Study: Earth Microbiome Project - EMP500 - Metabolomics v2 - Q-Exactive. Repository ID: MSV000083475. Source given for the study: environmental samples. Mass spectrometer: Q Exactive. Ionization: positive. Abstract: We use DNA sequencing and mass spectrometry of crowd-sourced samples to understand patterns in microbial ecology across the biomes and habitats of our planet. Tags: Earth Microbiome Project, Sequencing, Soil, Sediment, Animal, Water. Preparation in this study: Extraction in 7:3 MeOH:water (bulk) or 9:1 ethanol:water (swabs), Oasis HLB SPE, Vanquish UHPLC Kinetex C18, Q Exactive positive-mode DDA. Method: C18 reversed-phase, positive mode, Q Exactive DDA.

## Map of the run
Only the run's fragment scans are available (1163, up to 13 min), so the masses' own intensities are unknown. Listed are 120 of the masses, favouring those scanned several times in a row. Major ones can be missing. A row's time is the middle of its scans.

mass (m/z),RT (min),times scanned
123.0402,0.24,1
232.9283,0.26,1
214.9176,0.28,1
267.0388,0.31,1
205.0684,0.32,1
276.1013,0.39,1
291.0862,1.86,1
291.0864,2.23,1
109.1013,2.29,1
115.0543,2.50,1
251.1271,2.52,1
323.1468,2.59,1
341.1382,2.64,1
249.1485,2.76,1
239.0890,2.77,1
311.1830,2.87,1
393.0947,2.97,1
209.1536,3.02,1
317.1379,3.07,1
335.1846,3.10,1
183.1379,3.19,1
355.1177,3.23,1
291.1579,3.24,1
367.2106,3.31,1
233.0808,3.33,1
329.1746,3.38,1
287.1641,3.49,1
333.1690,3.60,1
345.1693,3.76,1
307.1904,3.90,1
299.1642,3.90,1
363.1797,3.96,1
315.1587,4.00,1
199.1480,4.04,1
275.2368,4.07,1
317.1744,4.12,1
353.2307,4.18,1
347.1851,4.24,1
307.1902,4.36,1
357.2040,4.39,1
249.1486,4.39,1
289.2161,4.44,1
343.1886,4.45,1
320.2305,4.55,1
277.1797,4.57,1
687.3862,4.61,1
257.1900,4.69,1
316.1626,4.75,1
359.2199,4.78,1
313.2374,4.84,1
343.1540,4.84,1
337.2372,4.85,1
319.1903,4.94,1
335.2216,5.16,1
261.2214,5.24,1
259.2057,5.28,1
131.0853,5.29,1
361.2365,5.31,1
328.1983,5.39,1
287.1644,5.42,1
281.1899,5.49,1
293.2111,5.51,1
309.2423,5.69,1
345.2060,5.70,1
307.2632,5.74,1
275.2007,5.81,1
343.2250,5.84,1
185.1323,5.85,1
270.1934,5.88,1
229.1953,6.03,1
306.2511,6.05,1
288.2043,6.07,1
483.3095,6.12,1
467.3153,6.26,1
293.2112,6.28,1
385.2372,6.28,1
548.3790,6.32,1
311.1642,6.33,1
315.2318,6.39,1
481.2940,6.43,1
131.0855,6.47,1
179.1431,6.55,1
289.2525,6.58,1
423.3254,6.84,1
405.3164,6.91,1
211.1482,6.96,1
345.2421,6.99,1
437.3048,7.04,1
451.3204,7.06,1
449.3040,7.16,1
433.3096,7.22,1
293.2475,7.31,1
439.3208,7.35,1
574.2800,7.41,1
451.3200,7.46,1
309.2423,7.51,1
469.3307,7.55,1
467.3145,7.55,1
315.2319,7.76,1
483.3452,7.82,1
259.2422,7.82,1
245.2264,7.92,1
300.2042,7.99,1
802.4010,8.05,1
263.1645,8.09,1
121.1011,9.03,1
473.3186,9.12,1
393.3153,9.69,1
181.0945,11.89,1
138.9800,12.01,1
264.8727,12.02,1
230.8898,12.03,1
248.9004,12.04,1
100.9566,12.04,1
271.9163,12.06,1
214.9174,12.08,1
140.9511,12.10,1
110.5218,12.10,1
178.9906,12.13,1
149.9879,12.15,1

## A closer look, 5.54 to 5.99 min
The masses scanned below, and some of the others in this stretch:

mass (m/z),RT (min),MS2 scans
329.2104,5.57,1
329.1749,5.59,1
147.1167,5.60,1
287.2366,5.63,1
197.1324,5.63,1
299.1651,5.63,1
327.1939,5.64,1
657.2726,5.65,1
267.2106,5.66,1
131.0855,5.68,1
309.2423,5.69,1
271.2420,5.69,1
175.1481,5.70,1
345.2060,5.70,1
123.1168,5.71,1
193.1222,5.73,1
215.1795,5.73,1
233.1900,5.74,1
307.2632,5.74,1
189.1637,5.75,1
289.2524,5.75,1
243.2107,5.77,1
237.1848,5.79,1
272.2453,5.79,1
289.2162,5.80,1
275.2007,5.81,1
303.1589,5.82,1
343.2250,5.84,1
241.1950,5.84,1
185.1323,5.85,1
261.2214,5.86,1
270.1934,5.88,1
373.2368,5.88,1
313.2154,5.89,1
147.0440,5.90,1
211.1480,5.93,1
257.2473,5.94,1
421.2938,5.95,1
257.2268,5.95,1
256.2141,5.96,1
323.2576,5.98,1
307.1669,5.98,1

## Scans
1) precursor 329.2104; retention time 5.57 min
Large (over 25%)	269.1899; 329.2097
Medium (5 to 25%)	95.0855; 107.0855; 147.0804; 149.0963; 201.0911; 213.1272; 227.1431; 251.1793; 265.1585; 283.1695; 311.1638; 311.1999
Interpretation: Ion formula C21H29O3+; adduct and structure open. May be an in-source fragment. (p = 0.93).
Peaks: 95.0855 C7H11+; 107.0855 C8H11+; 147.0804 C10H11O+ (C11H18O2 lost); 149.0963 C10H13O+ (C11H16O2 lost); 201.0911 C13H13O2+ (C8H16O lost); 213.1272 C15H17O+ (C6H12O2 lost); 227.1431 C16H19O+ (C5H10O2 lost); 251.1793 C19H23+ (C2H6O3 lost); 265.1585 C19H21O+; 269.1899 C19H25O+ (C2H4O2 lost); 283.1695 C19H23O2+ (C2H6O lost); 311.1999 C21H27O2+ (H2O lost); 329.2097 precursor

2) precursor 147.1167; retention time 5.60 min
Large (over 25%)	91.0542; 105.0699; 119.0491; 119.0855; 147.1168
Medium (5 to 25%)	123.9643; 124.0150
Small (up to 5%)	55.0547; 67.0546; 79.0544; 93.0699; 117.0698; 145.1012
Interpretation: Ion formula C11H15+; adduct and structure open. (p = 1.00).
Peaks: 55.0547 C4H7+ (C7H8 lost); 91.0542 C7H7+ (C4H8 lost); 105.0699 C8H9+ (C3H6 lost); 117.0698 C9H9+ (C2H6 lost); 119.0855 C9H11+ (C2H4 lost)

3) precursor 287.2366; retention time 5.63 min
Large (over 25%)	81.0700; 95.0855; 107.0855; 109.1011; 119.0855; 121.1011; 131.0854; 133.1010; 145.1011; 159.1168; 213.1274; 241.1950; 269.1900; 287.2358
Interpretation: Ion formula C20H31O+; adduct and structure open. (p = 1.00).
Peaks: 81.0700 C6H9+; 95.0855 C7H11+ (C13H20O lost); 107.0855 C8H11+ (C12H20O lost); 109.1011 C8H13+ (C12H18O lost); 119.0855 C9H11+ (C11H20O lost); 241.1950 C18H25+ (C2H6O lost); 287.2358 precursor
Candidates, with the chance of each: C=C1C2CC3(CCC4C(C)(C)CCCC4(C)C3CC2O)C1O as [M+H-H2O]+, p=0.10; CC1(C)CCCC2(C)C1CCC13C=C(C=O)C(CCC12)C3 as [M+H]+, p=0.03; none of these, p=0.87

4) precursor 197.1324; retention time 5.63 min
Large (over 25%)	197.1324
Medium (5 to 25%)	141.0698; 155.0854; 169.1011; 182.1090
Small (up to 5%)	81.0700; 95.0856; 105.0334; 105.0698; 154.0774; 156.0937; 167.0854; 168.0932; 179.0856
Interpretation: Ion formula C15H17+; adduct and structure open. (p = 1.00).
Peaks: 81.0700 C6H9+ (C9H8 lost); 95.0856 C7H11+ (C8H6 lost); 105.0698 C8H9+ (C7H8 lost); 141.0698 C11H9+ (C4H8 lost); 154.0774 C12H10+•; 155.0854 C12H11+ (C3H6 lost); 156.0937 C12H12+•; 167.0854 C13H11+ (C2H6 lost); 168.0932 C13H12+•; 169.1011 C13H13+ (C2H4 lost); 182.1090 C14H14+•; 197.1324 precursor

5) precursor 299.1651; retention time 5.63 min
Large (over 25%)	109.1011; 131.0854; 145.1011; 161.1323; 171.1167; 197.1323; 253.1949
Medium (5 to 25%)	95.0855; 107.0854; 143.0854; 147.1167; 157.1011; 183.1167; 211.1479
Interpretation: Ion formula C19H23O3+; adduct and structure open. (p = 0.99).
Peaks: 95.0855 C7H11+; 107.0854 C8H11+ (C11H12O3 lost); 109.1011 C8H13+ (C11H10O3 lost); 143.0854 C11H11+ (C8H12O3 lost); 161.1323 C12H17+ (C7H6O3 lost); 183.1167 C14H15+ (C5H8O3 lost); 197.1323 C15H17+ (C4H6O3 lost); 211.1479 C16H19+ (C3H4O3 lost)

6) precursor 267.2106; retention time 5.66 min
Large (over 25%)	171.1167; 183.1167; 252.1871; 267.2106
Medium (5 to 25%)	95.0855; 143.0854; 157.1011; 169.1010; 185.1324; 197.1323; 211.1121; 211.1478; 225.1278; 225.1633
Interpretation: Ion formula C20H27+; adduct and structure open. (p = 1.00).
Peaks: 95.0855 C7H11+ (C13H16 lost); 143.0854 C11H11+ (C9H16 lost); 169.1010 C13H13+ (C7H14 lost); 183.1167 C14H15+ (C6H12 lost); 185.1324 C14H17+ (C6H10 lost); 197.1323 C15H17+ (C5H10 lost); 211.1478 C16H19+ (C4H8 lost); 225.1633 C17H21+ (C3H6 lost); 252.1871 C19H24+•; 267.2106 precursor

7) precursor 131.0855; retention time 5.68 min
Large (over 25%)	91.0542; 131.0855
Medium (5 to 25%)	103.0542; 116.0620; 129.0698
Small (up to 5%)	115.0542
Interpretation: Ion formula C10H11+; adduct and structure open. (p = 1.00).
Peaks: 91.0542 C7H7+ (C3H4 lost); 103.0542 C8H7+ (C2H4 lost); 115.0542 C9H7+ (CH4 lost); 116.0620 C9H8+•

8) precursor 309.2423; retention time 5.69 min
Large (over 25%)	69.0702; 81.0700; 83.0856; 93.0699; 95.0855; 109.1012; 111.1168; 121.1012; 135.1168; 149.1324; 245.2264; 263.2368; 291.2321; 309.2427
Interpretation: Ion formula C19H33O3+; adduct and structure open. (p = 1.00).
Peaks: 69.0702 C5H9+; 81.0700 C6H9+; 83.0856 C6H11+; 93.0699 C7H9+; 95.0855 C7H11+; 109.1012 C8H13+; 111.1168 C8H15+ (C11H18O3 lost); 149.1324 C11H17+ (C8H16O3 lost); 245.2264 C18H29+ (CH2O2 + H2O lost); 263.2368 C18H31O+ (CH2O2 lost); 291.2321 C19H31O2+ (H2O lost); 309.2427 precursor

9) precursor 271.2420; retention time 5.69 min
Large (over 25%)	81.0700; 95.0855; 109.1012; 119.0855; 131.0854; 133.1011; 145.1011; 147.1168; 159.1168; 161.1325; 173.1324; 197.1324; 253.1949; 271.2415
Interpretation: Ion formula C20H31+; adduct and structure open. (p = 1.00).
Peaks: 81.0700 C6H9+ (C14H22 lost); 95.0855 C7H11+ (C13H20 lost); 109.1012 C8H13+ (C12H18 lost); 119.0855 C9H11+ (C11H20 lost); 161.1325 C12H17+ (C8H14 lost); 271.2415 precursor

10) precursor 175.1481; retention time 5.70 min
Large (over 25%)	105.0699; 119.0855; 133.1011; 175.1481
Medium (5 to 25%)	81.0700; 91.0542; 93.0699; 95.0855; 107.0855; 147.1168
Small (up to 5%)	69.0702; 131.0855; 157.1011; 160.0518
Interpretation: Ion formula C13H19+; adduct and structure open. (p = 1.00).
Peaks: 69.0702 C5H9+ (C8H10 lost); 81.0700 C6H9+ (C7H10 lost); 91.0542 C7H7+ (C6H12 lost); 93.0699 C7H9+ (C6H10 lost); 95.0855 C7H11+ (C6H8 lost); 105.0699 C8H9+ (C5H10 lost); 107.0855 C8H11+ (C5H8 lost); 119.0855 C9H11+ (C4H8 lost); 175.1481 precursor
Candidates for C13H20O [M+H-H2O]+, with the chance of each: 2,5,5-trimethyl-1,3,6,7-tetrahydronaphthalen-2-ol, CC1(O)CC=C2C(=CCCC2(C)C)C1, p=0.12; CC1=CC2=CC(O)CC(C)(C)C2CC1 (in silico), p=0.03; none of these, p=0.85

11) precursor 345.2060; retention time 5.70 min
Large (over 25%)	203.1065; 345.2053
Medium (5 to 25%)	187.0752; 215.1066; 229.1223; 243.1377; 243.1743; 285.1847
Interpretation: Ion C21H29O4+, likely [M+H]+ of C21H28O4; structure open. (p = 0.98).
Peaks: 187.0752 C12H11O2+ (C9H18O2 lost); 203.1065 C13H15O2+ (C8H14O2 lost); 215.1066 C14H15O2+ (C7H14O2 lost); 229.1223 C15H17O2+ (C6H12O2 lost); 243.1377 C16H19O2+ (C5H10O2 lost); 243.1743 C17H23O+ (C4H6O3 lost); 285.1847 C19H25O2+ (C2H4O2 lost); 345.2053 precursor
Candidates for C21H28O4 [M+H]+, with the chance of each: COC(=O)C1(C)CCCC2(C)c3cc(O)c(C(C)C)cc3C(=O)CC12, p=0.13; COC(=O)C1(C)CCCC2(C)c3cc(OC)c(C(C)=O)cc3CCC12, p=0.10; COC(=O)C1(C)CCCC2(C)c3ccc(C(C)C)cc3OC(=O)CC12, p=0.05; none of these, p=0.72

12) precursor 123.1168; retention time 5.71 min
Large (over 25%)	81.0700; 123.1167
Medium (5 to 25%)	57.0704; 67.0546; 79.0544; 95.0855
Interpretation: Ion formula C9H15+; adduct and structure open. (p = 1.00).
Peaks: 57.0704 C4H9+ (C5H6 lost); 67.0546 C5H7+ (C4H8 lost); 79.0544 C6H7+ (C3H8 lost); 81.0700 C6H9+ (C3H6 lost); 95.0855 C7H11+ (C2H4 lost); 123.1167 precursor

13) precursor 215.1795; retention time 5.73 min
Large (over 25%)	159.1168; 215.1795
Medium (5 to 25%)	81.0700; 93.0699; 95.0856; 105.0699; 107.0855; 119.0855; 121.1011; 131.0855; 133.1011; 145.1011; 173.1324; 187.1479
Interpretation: Ion formula C16H23+; adduct and structure open. (p = 1.00).
Peaks: 81.0700 C6H9+ (C10H14 lost); 93.0699 C7H9+ (C9H14 lost); 95.0856 C7H11+ (C9H12 lost); 105.0699 C8H9+ (C8H14 lost); 107.0855 C8H11+ (C8H12 lost); 119.0855 C9H11+ (C7H12 lost); 187.1479 C14H19+ (C2H4 lost); 215.1795 precursor

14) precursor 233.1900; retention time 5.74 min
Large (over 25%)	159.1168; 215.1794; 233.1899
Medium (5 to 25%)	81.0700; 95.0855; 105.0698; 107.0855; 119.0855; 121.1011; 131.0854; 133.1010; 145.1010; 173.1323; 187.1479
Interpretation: Ion formula C16H25O+; adduct and structure open. (p = 1.00).
Peaks: 81.0700 C6H9+ (C10H16O lost); 95.0855 C7H11+ (C9H14O lost); 105.0698 C8H9+ (C8H16O lost); 107.0855 C8H11+ (C8H14O lost); 119.0855 C9H11+ (C7H14O lost); 187.1479 C14H19+ (C2H6O lost); 215.1794 C16H23+ (H2O lost); 233.1899 precursor

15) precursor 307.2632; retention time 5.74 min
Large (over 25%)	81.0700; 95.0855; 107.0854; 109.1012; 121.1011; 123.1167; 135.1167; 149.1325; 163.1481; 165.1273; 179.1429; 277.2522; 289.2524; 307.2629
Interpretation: Ion formula C20H35O2+; adduct and structure open. (p = 1.00).
Peaks: 81.0700 C6H9+; 95.0855 C7H11+; 107.0854 C8H11+; 109.1012 C8H13+ (C12H22O2 lost); 123.1167 C9H15+ (C11H20O2 lost); 149.1325 C11H17+ (C9H18O2 lost); 163.1481 C12H19+ (C8H16O2 lost); 165.1273 C11H17O+ (C9H18O lost); 179.1429 C12H19O+ (C8H16O lost); 277.2522 C19H33O+ (CH2O lost); 289.2524 C20H33O+ (H2O lost); 307.2629 precursor

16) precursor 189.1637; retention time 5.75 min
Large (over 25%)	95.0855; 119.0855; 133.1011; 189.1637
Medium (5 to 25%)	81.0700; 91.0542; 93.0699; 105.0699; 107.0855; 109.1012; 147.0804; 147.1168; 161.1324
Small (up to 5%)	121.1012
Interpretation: Ion formula C14H21+; adduct and structure open. (p = 1.00).
Peaks: 81.0700 C6H9+ (C8H12 lost); 91.0542 C7H7+ (C7H14 lost); 93.0699 C7H9+ (C7H12 lost); 95.0855 C7H11+ (C7H10 lost); 105.0699 C8H9+ (C6H12 lost); 107.0855 C8H11+ (C6H10 lost); 109.1012 C8H13+ (C6H8 lost); 119.0855 C9H11+ (C5H10 lost); 161.1324 C12H17+ (C2H4 lost); 189.1637 precursor

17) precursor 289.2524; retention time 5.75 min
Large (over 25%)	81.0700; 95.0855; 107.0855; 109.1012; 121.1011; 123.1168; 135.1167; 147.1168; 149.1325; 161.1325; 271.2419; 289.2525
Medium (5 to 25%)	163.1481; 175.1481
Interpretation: Ion formula C20H33O+; adduct and structure open. (p = 1.00).
Peaks: 81.0700 C6H9+; 95.0855 C7H11+ (C13H22O lost); 107.0855 C8H11+ (C12H22O lost); 109.1012 C8H13+ (C12H20O lost); 123.1168 C9H15+ (C11H18O lost); 149.1325 C11H17+ (C9H16O lost); 161.1325 C12H17+ (C8H16O lost); 163.1481 C12H19+ (C8H14O lost); 175.1481 C13H19+ (C7H14O lost); 271.2419 C20H31+ (H2O lost); 289.2525 precursor

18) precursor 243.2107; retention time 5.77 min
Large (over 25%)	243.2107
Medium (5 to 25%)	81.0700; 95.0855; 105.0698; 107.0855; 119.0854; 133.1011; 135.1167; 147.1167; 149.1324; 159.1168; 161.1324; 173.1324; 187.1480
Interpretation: Ion formula C18H27+; adduct and structure open. (p = 1.00).
Peaks: 81.0700 C6H9+ (C12H18 lost); 95.0855 C7H11+ (C11H16 lost); 105.0698 C8H9+ (C10H18 lost); 107.0855 C8H11+ (C10H16 lost); 119.0854 C9H11+ (C9H16 lost); 149.1324 C11H17+ (C7H10 lost); 161.1324 C12H17+ (C6H10 lost); 187.1480 C14H19+ (C4H8 lost); 243.2107 precursor
Candidates for C18H28O [M+H-H2O]+, with the chance of each: CCC=CCC=CCC=CC=CC(O)CC=CCC (in silico), p=0.04; CCC=CCC=CC=CC(O)CC=CCC=CCC (in silico), p=0.03; CCC=CCC=CCC=CCC=CC=CC(O)CC (in silico), p=0.03; none of these, p=0.90

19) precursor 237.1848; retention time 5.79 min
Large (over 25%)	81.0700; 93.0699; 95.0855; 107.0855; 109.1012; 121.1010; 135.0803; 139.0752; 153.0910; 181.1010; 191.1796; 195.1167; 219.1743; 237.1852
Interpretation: Ion C15H25O2+, likely [M+H]+ of C15H24O2; structure open. (p = 0.82).
Peaks: 81.0700 C6H9+ (C9H16O2 lost); 93.0699 C7H9+ (C8H16O2 lost); 95.0855 C7H11+ (C8H14O2 lost); 107.0855 C8H11+ (C7H14O2 lost); 109.1012 C8H13+ (C7H12O2 lost); 135.0803 C9H11O+ (C6H14O lost); 139.0752 C8H11O2+ (C7H14 lost); 153.0910 C9H13O2+ (C6H12 lost); 191.1796 C14H23+ (CH2O2 lost); 219.1743 C15H23O+ (H2O lost); 237.1852 precursor
Candidates for C15H24O2 [M+H]+, with the chance of each: CC(C)=CCCC(C)C12C=CC(C)(CC1)OO2, p=0.12; none of these, p=0.88

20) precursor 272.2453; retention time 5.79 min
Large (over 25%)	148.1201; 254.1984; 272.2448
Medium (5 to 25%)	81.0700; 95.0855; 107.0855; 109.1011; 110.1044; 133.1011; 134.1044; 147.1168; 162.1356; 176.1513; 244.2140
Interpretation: Neutral losses: C2H4 to 244.2140. Formula: undetermined. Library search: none.

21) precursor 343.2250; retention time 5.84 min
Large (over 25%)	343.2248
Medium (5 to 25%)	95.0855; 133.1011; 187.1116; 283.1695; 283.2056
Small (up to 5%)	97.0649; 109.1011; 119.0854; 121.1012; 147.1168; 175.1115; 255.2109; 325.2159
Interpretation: Ion formula probably C20H32NaO3+. Another ion of the same compound would help confirm this. (p = 0.58).
Peaks: 95.0855 C7H11+; 97.0649 C6H9O+; 109.1011 C8H13+; 119.0854 C9H11+; 175.1115 C12H15O+ (C8H17NaO2 lost); 187.1116 C13H15O+; 255.2109 C19H27+; 283.2056 C20H27O+; 343.2248 precursor

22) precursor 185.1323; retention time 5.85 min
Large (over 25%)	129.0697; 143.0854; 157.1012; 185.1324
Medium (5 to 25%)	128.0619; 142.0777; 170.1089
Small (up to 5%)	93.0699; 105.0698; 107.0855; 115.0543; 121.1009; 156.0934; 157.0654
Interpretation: Ion formula C14H17+; adduct and structure open. (p = 1.00).
Peaks: 93.0699 C7H9+ (C7H8 lost); 105.0698 C8H9+ (C6H8 lost); 107.0855 C8H11+ (C6H6 lost); 115.0543 C9H7+ (C5H10 lost); 128.0619 C10H8+•; 129.0697 C10H9+ (C4H8 lost); 142.0777 C11H10+•; 143.0854 C11H11+ (C3H6 lost); 170.1089 C13H14+•; 185.1324 precursor

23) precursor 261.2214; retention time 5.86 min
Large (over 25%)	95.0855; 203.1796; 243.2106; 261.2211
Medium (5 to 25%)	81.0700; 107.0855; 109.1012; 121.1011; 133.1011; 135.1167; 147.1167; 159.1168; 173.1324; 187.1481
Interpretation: Ion formula C18H29O+; adduct and structure open. (p = 1.00).
Peaks: 81.0700 C6H9+ (C12H20O lost); 95.0855 C7H11+ (C11H18O lost); 107.0855 C8H11+ (C10H18O lost); 109.1012 C8H13+ (C10H16O lost); 187.1481 C14H19+ (C4H10O lost); 203.1796 C15H23+ (C3H6O lost); 243.2106 C18H27+ (H2O lost); 261.2211 precursor

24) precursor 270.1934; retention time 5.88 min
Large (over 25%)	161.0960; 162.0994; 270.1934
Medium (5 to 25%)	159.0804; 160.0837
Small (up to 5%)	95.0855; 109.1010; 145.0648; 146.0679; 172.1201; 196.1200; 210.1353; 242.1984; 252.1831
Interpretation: Ion formula C19H25O+; adduct and structure open. The selected precursor is its M+1 isotope peak.

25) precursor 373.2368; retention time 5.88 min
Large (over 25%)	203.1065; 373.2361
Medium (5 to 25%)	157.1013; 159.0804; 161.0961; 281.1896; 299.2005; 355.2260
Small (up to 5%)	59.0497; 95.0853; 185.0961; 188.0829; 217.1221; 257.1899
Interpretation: Ion formula probably C23H33O4+. (p = 0.80).
Peaks: 59.0497 C3H7O+; 159.0804 C11H11O+; 161.0961 C11H13O+; 185.0961 C13H13O+ (C10H20O3 lost); 203.1065 C13H15O2+ (C10H18O2 lost); 217.1221 C14H17O2+ (C9H16O2 lost); 257.1899 C18H25O+ (C5H8O3 lost); 281.1896 C20H25O+ (C3H8O3 lost); 299.2005 C20H27O2+ (C3H6O2 lost); 355.2260 C23H31O3+ (H2O lost); 373.2361 precursor

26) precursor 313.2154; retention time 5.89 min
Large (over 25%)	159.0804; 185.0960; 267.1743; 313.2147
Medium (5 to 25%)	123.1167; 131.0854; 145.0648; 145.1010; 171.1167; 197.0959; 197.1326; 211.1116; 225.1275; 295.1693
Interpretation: Ion formula C21H29O2+; adduct and structure open. (p = 1.00).
Peaks: 123.1167 C9H15+ (C12H14O2 lost); 145.0648 C10H9O+ (C11H20O lost); 159.0804 C11H11O+ (C10H18O lost); 185.0960 C13H13O+ (C8H16O lost); 197.0959 C14H13O+ (C7H16O lost); 197.1326 C15H17+ (C6H12O2 lost); 211.1116 C15H15O+ (C6H14O lost); 225.1275 C16H17O+ (C5H12O lost); 267.1743 C19H23O+ (C2H6O lost); 313.2147 precursor
Candidates for C21H30O3 [M+H-H2O]+, with the chance of each: Dehydroepiandrosterone acetate, CC(=O)OC1CCC2(C)C(=CCC3C4CCC(=O)C4(C)CCC32)C1, p=0.22; none of these, p=0.78

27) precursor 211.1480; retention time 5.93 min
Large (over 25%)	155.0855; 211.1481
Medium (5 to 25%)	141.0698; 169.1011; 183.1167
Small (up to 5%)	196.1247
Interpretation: Ion formula C16H19+; adduct and structure open. (p = 0.99).
Peaks: 141.0698 C11H9+ (C5H10 lost); 155.0855 C12H11+ (C4H8 lost); 169.1011 C13H13+ (C3H6 lost); 183.1167 C14H15+ (C2H4 lost); 211.1481 precursor

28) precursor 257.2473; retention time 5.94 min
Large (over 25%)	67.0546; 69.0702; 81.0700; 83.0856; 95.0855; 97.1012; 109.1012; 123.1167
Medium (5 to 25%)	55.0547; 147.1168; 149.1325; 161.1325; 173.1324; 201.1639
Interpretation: Ion formula C16H33O2+; adduct and structure open. (p = 1.00).
Peaks: 55.0547 C4H7+; 67.0546 C5H7+; 69.0702 C5H9+ (C11H24O2 lost); 81.0700 C6H9+; 83.0856 C6H11+ (C10H22O2 lost); 95.0855 C7H11+; 97.1012 C7H13+ (C9H20O2 lost); 109.1012 C8H13+; 123.1167 C9H15+
Candidates for C16H32O2 [M+H]+, with the chance of each: 16-hydroxyhexadecan-2-one, CC(=O)CCCCCCCCCCCCCCO, p=0.09; OCCCCCCC=CCCCCCCCCO (in silico), p=0.08; none of these, p=0.83

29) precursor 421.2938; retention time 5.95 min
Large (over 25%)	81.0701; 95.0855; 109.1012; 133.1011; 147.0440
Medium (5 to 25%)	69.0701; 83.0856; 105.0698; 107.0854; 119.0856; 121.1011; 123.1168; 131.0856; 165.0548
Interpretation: Ion C25H41O5+, likely [M+H]+ of C25H40O5; structure open. (p = 0.93).
Peaks: 69.0701 C5H9+; 81.0701 C6H9+; 83.0856 C6H11+; 95.0855 C7H11+; 105.0698 C8H9+; 107.0854 C8H11+; 109.1012 C8H13+; 119.0856 C9H11+; 123.1168 C9H15+; 147.0440 C9H7O2+; 165.0548 C9H9O3+

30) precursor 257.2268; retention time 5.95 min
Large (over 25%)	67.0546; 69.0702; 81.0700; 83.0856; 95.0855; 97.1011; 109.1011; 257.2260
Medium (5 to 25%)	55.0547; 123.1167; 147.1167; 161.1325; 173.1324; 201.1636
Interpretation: Ion formula C19H29+; adduct and structure open. (p = 1.00).
Peaks: 55.0547 C4H7+; 67.0546 C5H7+ (C14H22 lost); 69.0702 C5H9+ (C14H20 lost); 81.0700 C6H9+ (C13H20 lost); 83.0856 C6H11+ (C13H18 lost); 95.0855 C7H11+ (C12H18 lost); 97.1011 C7H13+ (C12H16 lost); 109.1011 C8H13+ (C11H16 lost); 123.1167 C9H15+ (C10H14 lost); 161.1325 C12H17+ (C7H12 lost); 201.1636 C15H21+ (C4H8 lost); 257.2260 precursor
Candidates, with the chance of each: Androstane-3,17-diol, CC12CCC3C(CCC4CC(O)CCC43C)C1CCC2O as [M+H-2H2O]+, p=0.08; CC12CCCC1C1CC=C3CC(O)CCC3(C)C1CC2 as [M+H-H2O]+, p=0.08; CC12CCCC=C1CCC1C2CCC2(C)C(O)CCC12 as [M+H-H2O]+, p=0.08; none of these, p=0.76

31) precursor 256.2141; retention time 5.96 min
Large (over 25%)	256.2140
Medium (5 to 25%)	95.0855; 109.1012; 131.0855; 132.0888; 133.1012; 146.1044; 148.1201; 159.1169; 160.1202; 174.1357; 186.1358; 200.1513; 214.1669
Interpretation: Neutral losses: C3H6 to 214.1669, C4H8 to 200.1513. Formula: undetermined. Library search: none.

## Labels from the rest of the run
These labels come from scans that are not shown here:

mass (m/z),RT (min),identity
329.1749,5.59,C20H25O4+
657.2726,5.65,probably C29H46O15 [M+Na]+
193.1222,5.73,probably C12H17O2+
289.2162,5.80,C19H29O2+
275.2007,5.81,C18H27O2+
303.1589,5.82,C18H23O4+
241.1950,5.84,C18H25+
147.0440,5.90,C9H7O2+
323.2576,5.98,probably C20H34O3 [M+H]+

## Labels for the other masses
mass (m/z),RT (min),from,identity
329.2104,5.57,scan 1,probably C21H29O3+
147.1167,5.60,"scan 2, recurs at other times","C11H15+ (perhaps background, or a peak's tail)"
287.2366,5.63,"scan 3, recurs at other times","C20H31O+ (perhaps background, or a peak's tail)"
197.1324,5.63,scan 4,C15H17+
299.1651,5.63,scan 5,C19H23O3+
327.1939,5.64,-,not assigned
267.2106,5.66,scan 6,C20H27+
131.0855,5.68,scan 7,C10H11+
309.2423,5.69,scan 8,C19H33O3+
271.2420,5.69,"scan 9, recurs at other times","C20H31+ (perhaps background, or a peak's tail)"
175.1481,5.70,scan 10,C13H19+
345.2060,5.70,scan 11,probably C21H28O4 [M+H]+
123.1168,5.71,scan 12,C9H15+
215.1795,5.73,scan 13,C16H23+
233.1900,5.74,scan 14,C16H25O+
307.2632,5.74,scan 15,C20H35O2+
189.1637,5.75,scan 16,C14H21+
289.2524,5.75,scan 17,C20H33O+
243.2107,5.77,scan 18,C18H27+
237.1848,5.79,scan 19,probably C15H24O2 [M+H]+
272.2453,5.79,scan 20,not assigned
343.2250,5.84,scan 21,tentatively C20H32NaO3+
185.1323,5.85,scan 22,C14H17+
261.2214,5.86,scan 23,C18H29O+
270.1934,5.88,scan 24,perhaps an isotope peak of C19H25O+
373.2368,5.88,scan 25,tentatively C23H33O4+
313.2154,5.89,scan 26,C21H29O2+
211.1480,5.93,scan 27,C16H19+
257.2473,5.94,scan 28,C16H33O2+
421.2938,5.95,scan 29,probably C25H40O5 [M+H]+
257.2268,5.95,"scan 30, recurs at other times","C19H29+ (perhaps background, or a peak's tail)"
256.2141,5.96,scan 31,not assigned
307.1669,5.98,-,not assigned